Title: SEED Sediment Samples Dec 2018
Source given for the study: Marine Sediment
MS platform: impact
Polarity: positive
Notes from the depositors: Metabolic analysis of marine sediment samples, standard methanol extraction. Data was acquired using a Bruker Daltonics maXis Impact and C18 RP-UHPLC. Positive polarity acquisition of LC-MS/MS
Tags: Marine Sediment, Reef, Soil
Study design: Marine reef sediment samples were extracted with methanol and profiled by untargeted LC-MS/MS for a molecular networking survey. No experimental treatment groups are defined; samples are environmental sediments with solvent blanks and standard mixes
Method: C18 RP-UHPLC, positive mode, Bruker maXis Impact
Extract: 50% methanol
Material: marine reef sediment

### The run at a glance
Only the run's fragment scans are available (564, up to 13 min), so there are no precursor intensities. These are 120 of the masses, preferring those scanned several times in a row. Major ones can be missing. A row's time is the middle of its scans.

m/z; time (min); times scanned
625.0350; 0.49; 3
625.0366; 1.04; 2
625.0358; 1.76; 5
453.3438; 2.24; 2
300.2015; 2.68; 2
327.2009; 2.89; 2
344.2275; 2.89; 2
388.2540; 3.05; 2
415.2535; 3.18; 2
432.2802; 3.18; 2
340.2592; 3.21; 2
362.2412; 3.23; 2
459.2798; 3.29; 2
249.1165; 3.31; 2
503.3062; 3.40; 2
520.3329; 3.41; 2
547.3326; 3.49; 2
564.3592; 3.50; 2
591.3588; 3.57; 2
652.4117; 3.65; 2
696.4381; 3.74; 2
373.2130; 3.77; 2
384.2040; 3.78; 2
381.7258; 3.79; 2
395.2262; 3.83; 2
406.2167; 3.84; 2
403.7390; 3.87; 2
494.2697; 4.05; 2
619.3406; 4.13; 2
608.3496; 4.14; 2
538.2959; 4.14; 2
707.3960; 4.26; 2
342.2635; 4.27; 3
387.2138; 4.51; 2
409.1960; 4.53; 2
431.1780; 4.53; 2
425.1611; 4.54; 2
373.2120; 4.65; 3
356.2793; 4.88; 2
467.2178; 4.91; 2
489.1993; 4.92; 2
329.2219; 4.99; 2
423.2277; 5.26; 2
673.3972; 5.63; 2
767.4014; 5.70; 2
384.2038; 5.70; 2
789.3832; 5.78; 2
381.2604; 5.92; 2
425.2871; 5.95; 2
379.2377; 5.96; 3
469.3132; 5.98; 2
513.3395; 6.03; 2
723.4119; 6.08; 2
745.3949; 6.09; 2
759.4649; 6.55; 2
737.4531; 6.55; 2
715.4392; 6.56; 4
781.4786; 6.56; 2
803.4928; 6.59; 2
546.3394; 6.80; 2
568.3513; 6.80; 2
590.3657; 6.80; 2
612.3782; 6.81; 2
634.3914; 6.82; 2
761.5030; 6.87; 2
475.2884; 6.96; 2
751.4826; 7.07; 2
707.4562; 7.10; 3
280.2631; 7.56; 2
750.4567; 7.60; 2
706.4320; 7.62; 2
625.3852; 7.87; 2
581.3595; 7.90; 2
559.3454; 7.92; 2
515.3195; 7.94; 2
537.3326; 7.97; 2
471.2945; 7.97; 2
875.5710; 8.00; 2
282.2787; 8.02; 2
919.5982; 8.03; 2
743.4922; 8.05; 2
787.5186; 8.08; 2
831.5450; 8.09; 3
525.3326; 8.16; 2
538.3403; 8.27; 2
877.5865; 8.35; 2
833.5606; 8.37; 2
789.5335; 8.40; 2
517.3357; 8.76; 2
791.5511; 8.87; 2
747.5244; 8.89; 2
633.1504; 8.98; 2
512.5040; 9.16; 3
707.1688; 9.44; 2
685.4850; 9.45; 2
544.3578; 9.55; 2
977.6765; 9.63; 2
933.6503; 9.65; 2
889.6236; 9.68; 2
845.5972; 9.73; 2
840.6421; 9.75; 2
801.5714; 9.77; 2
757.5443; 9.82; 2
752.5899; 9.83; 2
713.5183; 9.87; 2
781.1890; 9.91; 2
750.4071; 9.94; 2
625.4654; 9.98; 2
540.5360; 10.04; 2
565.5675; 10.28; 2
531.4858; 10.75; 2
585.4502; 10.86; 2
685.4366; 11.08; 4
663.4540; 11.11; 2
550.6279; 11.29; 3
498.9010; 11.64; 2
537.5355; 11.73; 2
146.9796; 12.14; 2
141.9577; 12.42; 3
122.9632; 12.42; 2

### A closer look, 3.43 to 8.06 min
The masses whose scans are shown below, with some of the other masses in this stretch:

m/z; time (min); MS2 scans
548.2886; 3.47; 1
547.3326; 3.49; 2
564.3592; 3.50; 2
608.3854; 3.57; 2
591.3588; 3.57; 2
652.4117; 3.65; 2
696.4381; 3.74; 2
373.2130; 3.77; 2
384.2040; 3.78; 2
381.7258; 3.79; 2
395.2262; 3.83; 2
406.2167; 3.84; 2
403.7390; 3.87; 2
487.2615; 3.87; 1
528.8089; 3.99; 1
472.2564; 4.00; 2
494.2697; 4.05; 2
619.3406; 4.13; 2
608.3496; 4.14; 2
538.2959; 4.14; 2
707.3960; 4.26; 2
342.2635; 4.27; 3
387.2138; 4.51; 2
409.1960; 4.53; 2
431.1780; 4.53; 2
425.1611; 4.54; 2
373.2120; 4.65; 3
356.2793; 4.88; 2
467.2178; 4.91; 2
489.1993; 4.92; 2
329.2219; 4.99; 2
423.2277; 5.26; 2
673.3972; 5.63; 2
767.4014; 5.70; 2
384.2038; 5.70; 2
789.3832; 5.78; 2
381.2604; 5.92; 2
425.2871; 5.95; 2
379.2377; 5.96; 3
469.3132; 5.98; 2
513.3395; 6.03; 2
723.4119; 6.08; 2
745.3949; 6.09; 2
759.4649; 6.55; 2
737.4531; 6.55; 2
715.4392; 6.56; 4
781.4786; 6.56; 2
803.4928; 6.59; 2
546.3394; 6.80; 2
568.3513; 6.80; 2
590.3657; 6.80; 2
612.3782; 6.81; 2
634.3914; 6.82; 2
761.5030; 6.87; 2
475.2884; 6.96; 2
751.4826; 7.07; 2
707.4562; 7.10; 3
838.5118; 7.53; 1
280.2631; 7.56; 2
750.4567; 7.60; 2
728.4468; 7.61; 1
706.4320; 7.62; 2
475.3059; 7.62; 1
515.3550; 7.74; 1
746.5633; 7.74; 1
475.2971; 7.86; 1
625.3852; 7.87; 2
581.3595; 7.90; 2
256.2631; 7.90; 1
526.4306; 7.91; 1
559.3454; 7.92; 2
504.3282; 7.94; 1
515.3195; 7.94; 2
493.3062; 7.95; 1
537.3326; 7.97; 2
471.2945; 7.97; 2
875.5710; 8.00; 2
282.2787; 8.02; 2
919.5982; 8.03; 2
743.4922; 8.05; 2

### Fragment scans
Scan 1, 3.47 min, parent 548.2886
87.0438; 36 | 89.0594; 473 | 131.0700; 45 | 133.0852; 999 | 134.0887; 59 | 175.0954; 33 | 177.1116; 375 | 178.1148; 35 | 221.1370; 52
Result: Ranked ion formulas (unconfirmed): C26H46NO9S+ 0.83. Assuming C26H46NO9S+: assigned product ions: 221.1370 C10H21O5+, 177.1116 C8H17O4+, 133.0852 C6H13O3+, 131.0700 C6H11O3+, 89.0594 C4H9O2+. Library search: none.

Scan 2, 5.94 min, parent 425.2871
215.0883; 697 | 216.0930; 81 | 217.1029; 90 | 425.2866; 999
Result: Ion C22H42NaO6+, likely [M+Na]+ of C22H42O6; structure open. (p = 0.74).
Annotated peaks: 215.0883: C8H16NaO5+; 217.1029: C8H18NaO5+; 425.2866: C22H42NaO6+ precursor

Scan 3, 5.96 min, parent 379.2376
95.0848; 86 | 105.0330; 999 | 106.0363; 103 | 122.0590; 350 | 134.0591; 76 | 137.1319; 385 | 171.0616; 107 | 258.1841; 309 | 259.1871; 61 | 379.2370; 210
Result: [M+H]+ of C24H30N2O2; best candidate, uncertain: N-[(5-benzamido-1,3,3-trimethylcyclohexyl)methyl]benzamide, CC1(C)CC(NC(=O)c2ccccc2)CC(C)(CNC(=O)c2ccccc2)C1. (p = 0.64). Likely class: Benzene and substituted derivatives.
Candidates for C24H30N2O2 [M+H]+, with the chance of each: N-[(5-benzamido-1,3,3-trimethylcyclohexyl)methyl]benzamide, CC1(C)CC(NC(=O)c2ccccc2)CC(C)(CNC(=O)c2ccccc2)C1 0.64; N-[4-(2-benzamidopropan-2-yl)-1-methylcyclohexyl]benzamide, CC1(NC(=O)c2ccccc2)CCC(C(C)(C)NC(=O)c2ccccc2)CC1 0.04; other 0.32
Annotated peaks: 95.0848: C7H11+; 105.0330: C7H5O+; 122.0590: C7H8NO+; 134.0591: C8H8NO+; 137.1319: C10H17+; 258.1841: C17H24NO+; 379.2370: C24H31N2O2+ precursor

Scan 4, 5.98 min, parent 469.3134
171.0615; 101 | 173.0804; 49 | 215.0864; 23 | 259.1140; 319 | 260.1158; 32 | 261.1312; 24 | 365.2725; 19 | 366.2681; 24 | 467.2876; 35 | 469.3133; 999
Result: By mass alone: 173.0804 C8H13O4+. Ranked ion formulas (unconfirmed): C24H46NaO7+ 0.26. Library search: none.

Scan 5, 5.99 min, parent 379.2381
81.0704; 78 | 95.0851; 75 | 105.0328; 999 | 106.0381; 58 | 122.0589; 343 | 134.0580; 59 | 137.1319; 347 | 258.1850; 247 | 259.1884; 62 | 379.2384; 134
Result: [M+H]+ of C24H30N2O2; best candidate, uncertain: N-[(5-benzamido-1,3,3-trimethylcyclohexyl)methyl]benzamide, CC1(C)CC(NC(=O)c2ccccc2)CC(C)(CNC(=O)c2ccccc2)C1. (p = 0.64). Likely class: Benzene and substituted derivatives.
Candidates for C24H30N2O2 [M+H]+, with the chance of each: N-[(5-benzamido-1,3,3-trimethylcyclohexyl)methyl]benzamide, CC1(C)CC(NC(=O)c2ccccc2)CC(C)(CNC(=O)c2ccccc2)C1 0.64; N-[4-(2-benzamidopropan-2-yl)-1-methylcyclohexyl]benzamide, CC1(NC(=O)c2ccccc2)CCC(C(C)(C)NC(=O)c2ccccc2)CC1 0.04; other 0.32
Annotated peaks: 81.0704: C6H9+; 95.0851: C7H11+; 105.0328: C7H5O+; 122.0589: C7H8NO+; 137.1319: C10H17+; 258.1850: C17H24NO+; 379.2384: C24H31N2O2+ precursor

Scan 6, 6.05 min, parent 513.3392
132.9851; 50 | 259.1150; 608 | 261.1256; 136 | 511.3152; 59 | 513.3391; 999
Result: Ion C26H50NaO8+, likely [M+Na]+ of C26H50O8; structure open. This scan alone may not settle the call. (p = 0.71).
Annotated peaks: 259.1150: C10H20NaO6+; 513.3391: C26H50NaO8+ precursor

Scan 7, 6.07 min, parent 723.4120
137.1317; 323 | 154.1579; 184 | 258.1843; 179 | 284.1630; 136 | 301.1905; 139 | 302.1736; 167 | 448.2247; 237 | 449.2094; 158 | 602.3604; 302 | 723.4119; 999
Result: Ion C43H55N4O6+, likely [M+H]+ of C43H54N4O6; structure open. (p = 0.80).
Annotated peaks: 137.1317: C10H17+; 154.1579: C10H20N+; 258.1843: C17H24NO+; 284.1630: C18H22NO2+; 301.1905: C18H25N2O2+; 302.1736: C18H24NO3+; 448.2247: C31H30NO2+; 449.2094: C31H29O3+; 602.3604: C41H48NO3+; 723.4119: C43H55N4O6+ precursor

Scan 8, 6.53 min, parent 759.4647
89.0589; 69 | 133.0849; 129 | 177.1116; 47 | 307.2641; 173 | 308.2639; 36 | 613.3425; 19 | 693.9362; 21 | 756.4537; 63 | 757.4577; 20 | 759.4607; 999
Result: By mass alone: 89.0589 C4H9O2+. Formula: undetermined. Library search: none.

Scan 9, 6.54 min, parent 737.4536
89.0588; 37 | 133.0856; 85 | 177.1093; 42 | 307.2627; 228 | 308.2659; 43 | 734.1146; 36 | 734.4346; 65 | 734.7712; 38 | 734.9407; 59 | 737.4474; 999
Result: By mass alone: 133.0856 C6H13O3+, 89.0588 C4H9O2+. Formula: undetermined. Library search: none.

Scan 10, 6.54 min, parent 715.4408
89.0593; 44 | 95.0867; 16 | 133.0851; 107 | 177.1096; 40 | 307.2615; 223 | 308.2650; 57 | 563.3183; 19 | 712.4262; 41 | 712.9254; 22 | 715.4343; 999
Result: By mass alone: 133.0851 C6H13O3+, 89.0593 C4H9O2+. Formula: undetermined. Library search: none.

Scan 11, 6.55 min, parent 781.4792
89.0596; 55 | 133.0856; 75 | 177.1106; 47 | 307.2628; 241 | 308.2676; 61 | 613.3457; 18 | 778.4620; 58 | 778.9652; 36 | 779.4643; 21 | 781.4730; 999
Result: By mass alone: 133.0856 C6H13O3+, 89.0596 C4H9O2+. Formula: undetermined. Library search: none.

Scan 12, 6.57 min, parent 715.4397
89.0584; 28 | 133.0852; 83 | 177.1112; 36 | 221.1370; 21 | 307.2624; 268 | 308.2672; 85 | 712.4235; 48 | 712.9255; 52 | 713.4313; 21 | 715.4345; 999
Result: By mass alone: 133.0852 C6H13O3+. Formula: undetermined. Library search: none.

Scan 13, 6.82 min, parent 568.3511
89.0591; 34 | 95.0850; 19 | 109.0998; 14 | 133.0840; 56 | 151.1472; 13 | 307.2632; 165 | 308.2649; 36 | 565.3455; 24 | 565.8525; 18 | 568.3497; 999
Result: By mass alone: 151.1472 C11H19+, 95.0850 C7H11+, 89.0591 C4H9O2+. Formula: undetermined. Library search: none.

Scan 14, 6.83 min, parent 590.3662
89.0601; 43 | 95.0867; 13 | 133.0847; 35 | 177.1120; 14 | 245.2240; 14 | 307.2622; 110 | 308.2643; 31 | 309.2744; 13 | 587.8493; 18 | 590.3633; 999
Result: Formula: undetermined. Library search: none.

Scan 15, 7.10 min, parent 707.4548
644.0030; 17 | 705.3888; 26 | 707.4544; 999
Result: Tentative composition C34H68NaO13+. This scan alone may not settle the call.

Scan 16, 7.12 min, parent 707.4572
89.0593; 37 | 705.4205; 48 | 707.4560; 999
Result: Tentative composition C34H68NaO13+. This scan alone may not settle the call.

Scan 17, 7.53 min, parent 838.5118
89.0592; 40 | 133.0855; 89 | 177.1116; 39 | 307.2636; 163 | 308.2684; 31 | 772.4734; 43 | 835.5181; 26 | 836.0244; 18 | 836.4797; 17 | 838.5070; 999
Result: By mass alone: 133.0855 C6H13O3+, 89.0592 C4H9O2+. Formula: undetermined. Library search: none.

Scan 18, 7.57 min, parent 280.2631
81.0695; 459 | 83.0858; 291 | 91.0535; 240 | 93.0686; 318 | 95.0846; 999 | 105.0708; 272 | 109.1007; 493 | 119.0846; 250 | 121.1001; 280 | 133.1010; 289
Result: Tentatively the lipid FA 18:2 amide (C18H33NO, [M+H]+). (p = 0.55).
Annotated peaks: 81.0695: C6H9+; 83.0858: C6H11+; 91.0535: C7H7+; 93.0686: C7H9+; 95.0846: C7H11+; 109.1007: C8H13+; 119.0846: C9H11+; 121.1001: C9H13+; 133.1010: C10H13+

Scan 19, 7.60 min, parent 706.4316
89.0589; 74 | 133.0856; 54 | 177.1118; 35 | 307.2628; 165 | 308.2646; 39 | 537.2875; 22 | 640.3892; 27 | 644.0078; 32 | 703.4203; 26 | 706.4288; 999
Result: By mass alone: 133.0856 C6H13O3+, 89.0589 C4H9O2+. Formula: undetermined. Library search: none.

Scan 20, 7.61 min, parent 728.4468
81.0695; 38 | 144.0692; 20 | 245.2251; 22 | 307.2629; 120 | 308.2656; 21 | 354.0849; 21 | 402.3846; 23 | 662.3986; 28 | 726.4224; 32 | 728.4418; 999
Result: By mass alone: 81.0695 C6H9+. Formula: undetermined. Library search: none.

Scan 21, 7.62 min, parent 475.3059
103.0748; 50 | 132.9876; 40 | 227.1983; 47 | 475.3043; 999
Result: Tentative composition C28H43O6+.

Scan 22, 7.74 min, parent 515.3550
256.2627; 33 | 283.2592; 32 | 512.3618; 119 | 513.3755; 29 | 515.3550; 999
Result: Tentative composition C26H52NaO8+. This scan alone may not settle the call.

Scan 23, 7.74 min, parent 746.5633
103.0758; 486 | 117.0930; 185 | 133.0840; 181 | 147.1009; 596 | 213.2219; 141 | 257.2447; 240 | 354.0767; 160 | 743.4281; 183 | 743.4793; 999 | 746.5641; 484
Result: Ion formula C37H80NO13+; adduct and structure open. This scan alone may not settle the call.

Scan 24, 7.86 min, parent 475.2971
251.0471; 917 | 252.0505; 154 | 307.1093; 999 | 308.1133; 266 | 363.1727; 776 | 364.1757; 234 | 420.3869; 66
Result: Ion C28H44O4P+, likely [M+H]+ of C28H43O4P; structure open.

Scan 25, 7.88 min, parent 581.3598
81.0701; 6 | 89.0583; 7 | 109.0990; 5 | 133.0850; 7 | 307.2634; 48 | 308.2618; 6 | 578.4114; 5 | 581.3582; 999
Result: By mass alone: 133.0850 C6H13O3+, 81.0701 C6H9+. Formula: undetermined. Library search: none.

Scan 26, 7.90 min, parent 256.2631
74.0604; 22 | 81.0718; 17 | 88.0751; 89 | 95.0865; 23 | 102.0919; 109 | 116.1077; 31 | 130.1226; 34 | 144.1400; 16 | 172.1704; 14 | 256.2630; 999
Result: Ion C16H34NO+, likely [M+H]+ of C16H33NO; structure open. This scan alone may not settle the call. (p = 0.73).
Candidates for C16H33NO [M+H]+, with the chance of each: Palmitamide, CCCCCCCCCCCCCCCC(N)=O 0.24; other 0.76
Annotated peaks: 74.0604: C3H8NO+; 88.0751: C4H10NO+; 102.0919: C5H12NO+; 130.1226: C7H16NO+; 256.2630: C16H34NO+ precursor

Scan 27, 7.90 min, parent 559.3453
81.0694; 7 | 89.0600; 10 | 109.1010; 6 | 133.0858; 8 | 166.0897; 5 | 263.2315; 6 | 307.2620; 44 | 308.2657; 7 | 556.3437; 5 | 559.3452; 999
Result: By mass alone: 133.0858 C6H13O3+, 109.1010 C8H13+, 81.0694 C6H9+. Formula: undetermined. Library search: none.

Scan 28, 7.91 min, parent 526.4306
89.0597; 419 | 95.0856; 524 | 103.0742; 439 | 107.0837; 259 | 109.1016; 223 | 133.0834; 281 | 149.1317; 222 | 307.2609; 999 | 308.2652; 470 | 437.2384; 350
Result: By mass alone: 149.1317 C11H17+, 95.0856 C7H11+, 89.0597 C4H9O2+. Formula: undetermined. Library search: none.

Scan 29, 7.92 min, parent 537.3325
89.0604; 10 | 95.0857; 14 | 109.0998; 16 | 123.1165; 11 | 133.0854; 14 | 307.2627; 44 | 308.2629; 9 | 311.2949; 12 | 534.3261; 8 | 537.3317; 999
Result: By mass alone: 133.0854 C6H13O3+, 123.1165 C9H15+, 95.0857 C7H11+. Formula: undetermined. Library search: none.

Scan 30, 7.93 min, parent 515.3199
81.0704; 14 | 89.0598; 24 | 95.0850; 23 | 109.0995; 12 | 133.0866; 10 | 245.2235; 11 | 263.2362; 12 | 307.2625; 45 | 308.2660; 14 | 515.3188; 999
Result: By mass alone: 95.0850 C7H11+, 89.0598 C4H9O2+. Formula: undetermined. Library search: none.

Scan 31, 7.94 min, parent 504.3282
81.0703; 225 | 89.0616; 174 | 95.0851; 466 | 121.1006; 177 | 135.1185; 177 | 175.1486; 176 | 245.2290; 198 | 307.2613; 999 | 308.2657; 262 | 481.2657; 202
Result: By mass alone: 121.1006 C9H13+, 95.0851 C7H11+. Formula: undetermined. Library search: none.

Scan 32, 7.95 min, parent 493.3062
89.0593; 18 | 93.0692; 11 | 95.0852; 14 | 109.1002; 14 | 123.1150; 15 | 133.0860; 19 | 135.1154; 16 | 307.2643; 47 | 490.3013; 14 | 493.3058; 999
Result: Tentative composition C30H41N2O4+. This scan alone may not settle the call.

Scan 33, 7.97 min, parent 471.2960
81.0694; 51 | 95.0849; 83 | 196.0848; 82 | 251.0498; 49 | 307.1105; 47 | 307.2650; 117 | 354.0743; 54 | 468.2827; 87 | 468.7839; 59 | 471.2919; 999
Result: Tentative composition C25H43O8+. This scan alone may not settle the call.

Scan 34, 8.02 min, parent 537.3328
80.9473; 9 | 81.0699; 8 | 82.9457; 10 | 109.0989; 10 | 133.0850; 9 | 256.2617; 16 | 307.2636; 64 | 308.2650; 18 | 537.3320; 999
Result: By mass alone: 133.0850 C6H13O3+, 81.0699 C6H9+. Formula: undetermined. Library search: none.

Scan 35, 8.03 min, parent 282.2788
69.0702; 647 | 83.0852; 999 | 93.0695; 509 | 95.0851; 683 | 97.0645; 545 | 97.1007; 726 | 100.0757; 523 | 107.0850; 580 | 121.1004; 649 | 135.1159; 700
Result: Tentatively the lipid FA 18:1 amide (C18H35NO, [M+H]+). (p = 0.51).
Annotated peaks: 69.0702: C5H9+; 83.0852: C6H11+; 93.0695: C7H9+; 95.0851: C7H11+; 97.0645: C6H9O+; 97.1007: C7H13+; 100.0757: C5H10NO+; 107.0850: C8H11+; 121.1004: C9H13+; 135.1159: C10H15+

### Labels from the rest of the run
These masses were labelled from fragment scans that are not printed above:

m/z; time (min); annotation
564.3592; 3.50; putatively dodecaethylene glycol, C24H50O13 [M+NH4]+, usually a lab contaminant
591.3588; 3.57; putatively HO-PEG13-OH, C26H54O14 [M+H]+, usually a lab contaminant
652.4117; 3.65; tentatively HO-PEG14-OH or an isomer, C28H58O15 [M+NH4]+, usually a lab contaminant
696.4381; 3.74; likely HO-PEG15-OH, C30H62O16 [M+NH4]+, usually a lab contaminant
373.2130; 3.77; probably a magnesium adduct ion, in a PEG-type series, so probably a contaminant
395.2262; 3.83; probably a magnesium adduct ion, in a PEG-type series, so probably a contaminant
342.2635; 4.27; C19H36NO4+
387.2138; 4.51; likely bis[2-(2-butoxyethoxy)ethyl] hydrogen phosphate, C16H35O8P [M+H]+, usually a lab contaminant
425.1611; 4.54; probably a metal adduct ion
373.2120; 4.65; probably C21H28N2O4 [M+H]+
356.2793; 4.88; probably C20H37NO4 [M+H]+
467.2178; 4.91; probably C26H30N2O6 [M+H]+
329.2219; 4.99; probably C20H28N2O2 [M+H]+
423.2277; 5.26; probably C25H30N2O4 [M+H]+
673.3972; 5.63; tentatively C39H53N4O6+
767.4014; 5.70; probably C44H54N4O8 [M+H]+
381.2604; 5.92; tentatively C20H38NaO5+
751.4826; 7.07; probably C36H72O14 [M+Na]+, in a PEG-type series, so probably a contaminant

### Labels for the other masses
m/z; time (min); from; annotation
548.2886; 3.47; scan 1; not assigned
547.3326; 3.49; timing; probably [M+H]+ of the molecule that gives 564.3592 (putatively dodecaethylene glycol), usually a lab contaminant
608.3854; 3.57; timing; probably [M+NH4]+ of the molecule that gives 591.3588 (putatively HO-PEG13-OH), usually a lab contaminant
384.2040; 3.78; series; probably an ethoxylated polymer, in a series with steps of C2H4O
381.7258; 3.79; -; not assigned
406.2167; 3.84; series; probably an ethoxylated polymer, in a series with steps of C2H4O
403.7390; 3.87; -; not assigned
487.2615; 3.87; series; probably an ethoxylated polymer, in a series with steps of C2H4O
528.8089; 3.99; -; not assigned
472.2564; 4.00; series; probably an ethoxylated polymer, in a series with steps of C2H4O
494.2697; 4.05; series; probably an ethoxylated polymer, in a series with steps of C2H4O
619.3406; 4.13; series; probably an ethoxylated polymer, in a series with steps of C2H4O
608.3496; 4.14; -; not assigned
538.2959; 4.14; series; probably an ethoxylated polymer, in a series with steps of C2H4O
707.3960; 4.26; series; probably an ethoxylated polymer, in a series with steps of C2H4O
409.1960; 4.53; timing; probably [M+Na]+ of the molecule that gives 387.2138 (C16H35O8P), usually a lab contaminant
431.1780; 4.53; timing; probably [M+2Na-H]+ of the molecule that gives 387.2138 (C16H35O8P), usually a lab contaminant
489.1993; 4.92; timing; probably [M+Na]+ of the molecule that gives 467.2178 (C26H30N2O6)
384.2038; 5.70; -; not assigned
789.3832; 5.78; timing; probably [M+Na]+ of the molecule that gives 767.4014 (C44H54N4O8)
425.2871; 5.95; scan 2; probably C22H42O6 [M+Na]+
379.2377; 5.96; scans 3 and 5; tentatively N-[(5-benzamido-1,3,3-trimethylcyclohexyl)methyl]benzamide, C24H30N2O2 [M+H]+, usually a lab contaminant
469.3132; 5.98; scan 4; not assigned
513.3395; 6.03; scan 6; probably C26H50O8 [M+Na]+
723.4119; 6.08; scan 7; probably C43H54N4O6 [M+H]+
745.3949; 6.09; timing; probably [M+Na]+ of the molecule that gives 723.4119 (C43H54N4O6)
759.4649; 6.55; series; probably an ethoxylated polymer, in a series with steps of C2H4O
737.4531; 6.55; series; probably an ethoxylated polymer, in a series with steps of C2H4O
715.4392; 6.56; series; probably an ethoxylated polymer, in a series with steps of C2H4O
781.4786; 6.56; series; probably an ethoxylated polymer, in a series with steps of C2H4O
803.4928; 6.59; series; probably an ethoxylated polymer, in a series with steps of C2H4O
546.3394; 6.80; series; probably an ethoxylated polymer, in a series with steps of C2H4O
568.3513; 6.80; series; probably an ethoxylated polymer, in a series with steps of C2H4O
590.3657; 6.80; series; probably an ethoxylated polymer, in a series with steps of C2H4O
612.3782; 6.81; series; probably an ethoxylated polymer, in a series with steps of C2H4O
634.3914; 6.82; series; probably an ethoxylated polymer, in a series with steps of C2H4O
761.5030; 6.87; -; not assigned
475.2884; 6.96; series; probably an ethoxylated polymer, in a series with steps of C2H4O
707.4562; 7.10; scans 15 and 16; tentatively C34H68NaO13+, in a PEG-type series, so probably a contaminant
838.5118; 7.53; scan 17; not assigned
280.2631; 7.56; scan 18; tentatively FA 18:2 amide, C18H33NO [M+H]+
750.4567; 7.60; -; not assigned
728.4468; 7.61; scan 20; not assigned
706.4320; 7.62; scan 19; not assigned
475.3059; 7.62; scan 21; tentatively C28H43O6+
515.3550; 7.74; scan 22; tentatively C26H52NaO8+
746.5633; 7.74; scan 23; probably C37H80NO13+
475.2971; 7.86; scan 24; probably C28H43O4P [M+H]+
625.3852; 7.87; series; probably an ethoxylated polymer, in a series with steps of C2H4O
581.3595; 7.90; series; probably an ethoxylated polymer, in a series with steps of C2H4O
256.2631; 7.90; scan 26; probably C16H33NO [M+H]+
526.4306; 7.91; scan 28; not assigned
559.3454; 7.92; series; probably an ethoxylated polymer, in a series with steps of C2H4O
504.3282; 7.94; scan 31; not assigned
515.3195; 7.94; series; probably an ethoxylated polymer, in a series with steps of C2H4O
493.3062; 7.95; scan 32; tentatively C30H41N2O4+
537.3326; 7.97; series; probably an ethoxylated polymer, in a series with steps of C2H4O
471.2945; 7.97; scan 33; tentatively C25H43O8+, in a PEG-type series, so probably a contaminant
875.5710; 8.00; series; probably an ethoxylated polymer, in a series with steps of C2H4O
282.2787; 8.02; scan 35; tentatively FA 18:1 amide, C18H35NO [M+H]+, usually a lab contaminant
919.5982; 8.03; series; probably an ethoxylated polymer, in a series with steps of C2H4O
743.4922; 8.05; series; probably an ethoxylated polymer, in a series with steps of C2H4O

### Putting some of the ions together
- At 3.50 min, 2 masses probably come from one molecule, putatively dodecaethylene glycol (C24H50O13), usually a lab contaminant: 564.3592 [M+NH4]+ and 547.3326 [M+H]+.
- At 3.57 min, 2 masses probably come from one molecule, putatively HO-PEG13-OH (C26H54O14), usually a lab contaminant: 591.3588 [M+H]+ and 608.3854 [M+NH4]+.
- At 4.51 min, 3 masses probably come from one molecule, likely bis[2-(2-butoxyethoxy)ethyl] hydrogen phosphate (C16H35O8P), usually a lab contaminant: 387.2138 [M+H]+, 409.1960 [M+Na]+ and 431.1780 [M+2Na-H]+.
- At 4.91 min, 2 masses probably come from one molecule, C26H30N2O6: 467.2178 [M+H]+ and 489.1993 [M+Na]+.
- At 5.70 min, 2 masses probably come from one molecule, C44H54N4O8: 767.4014 [M+H]+ and 789.3832 [M+Na]+.
- At 6.08 min, 2 masses probably come from one molecule, C43H54N4O6: 723.4119 [M+H]+ and 745.3949 [M+Na]+.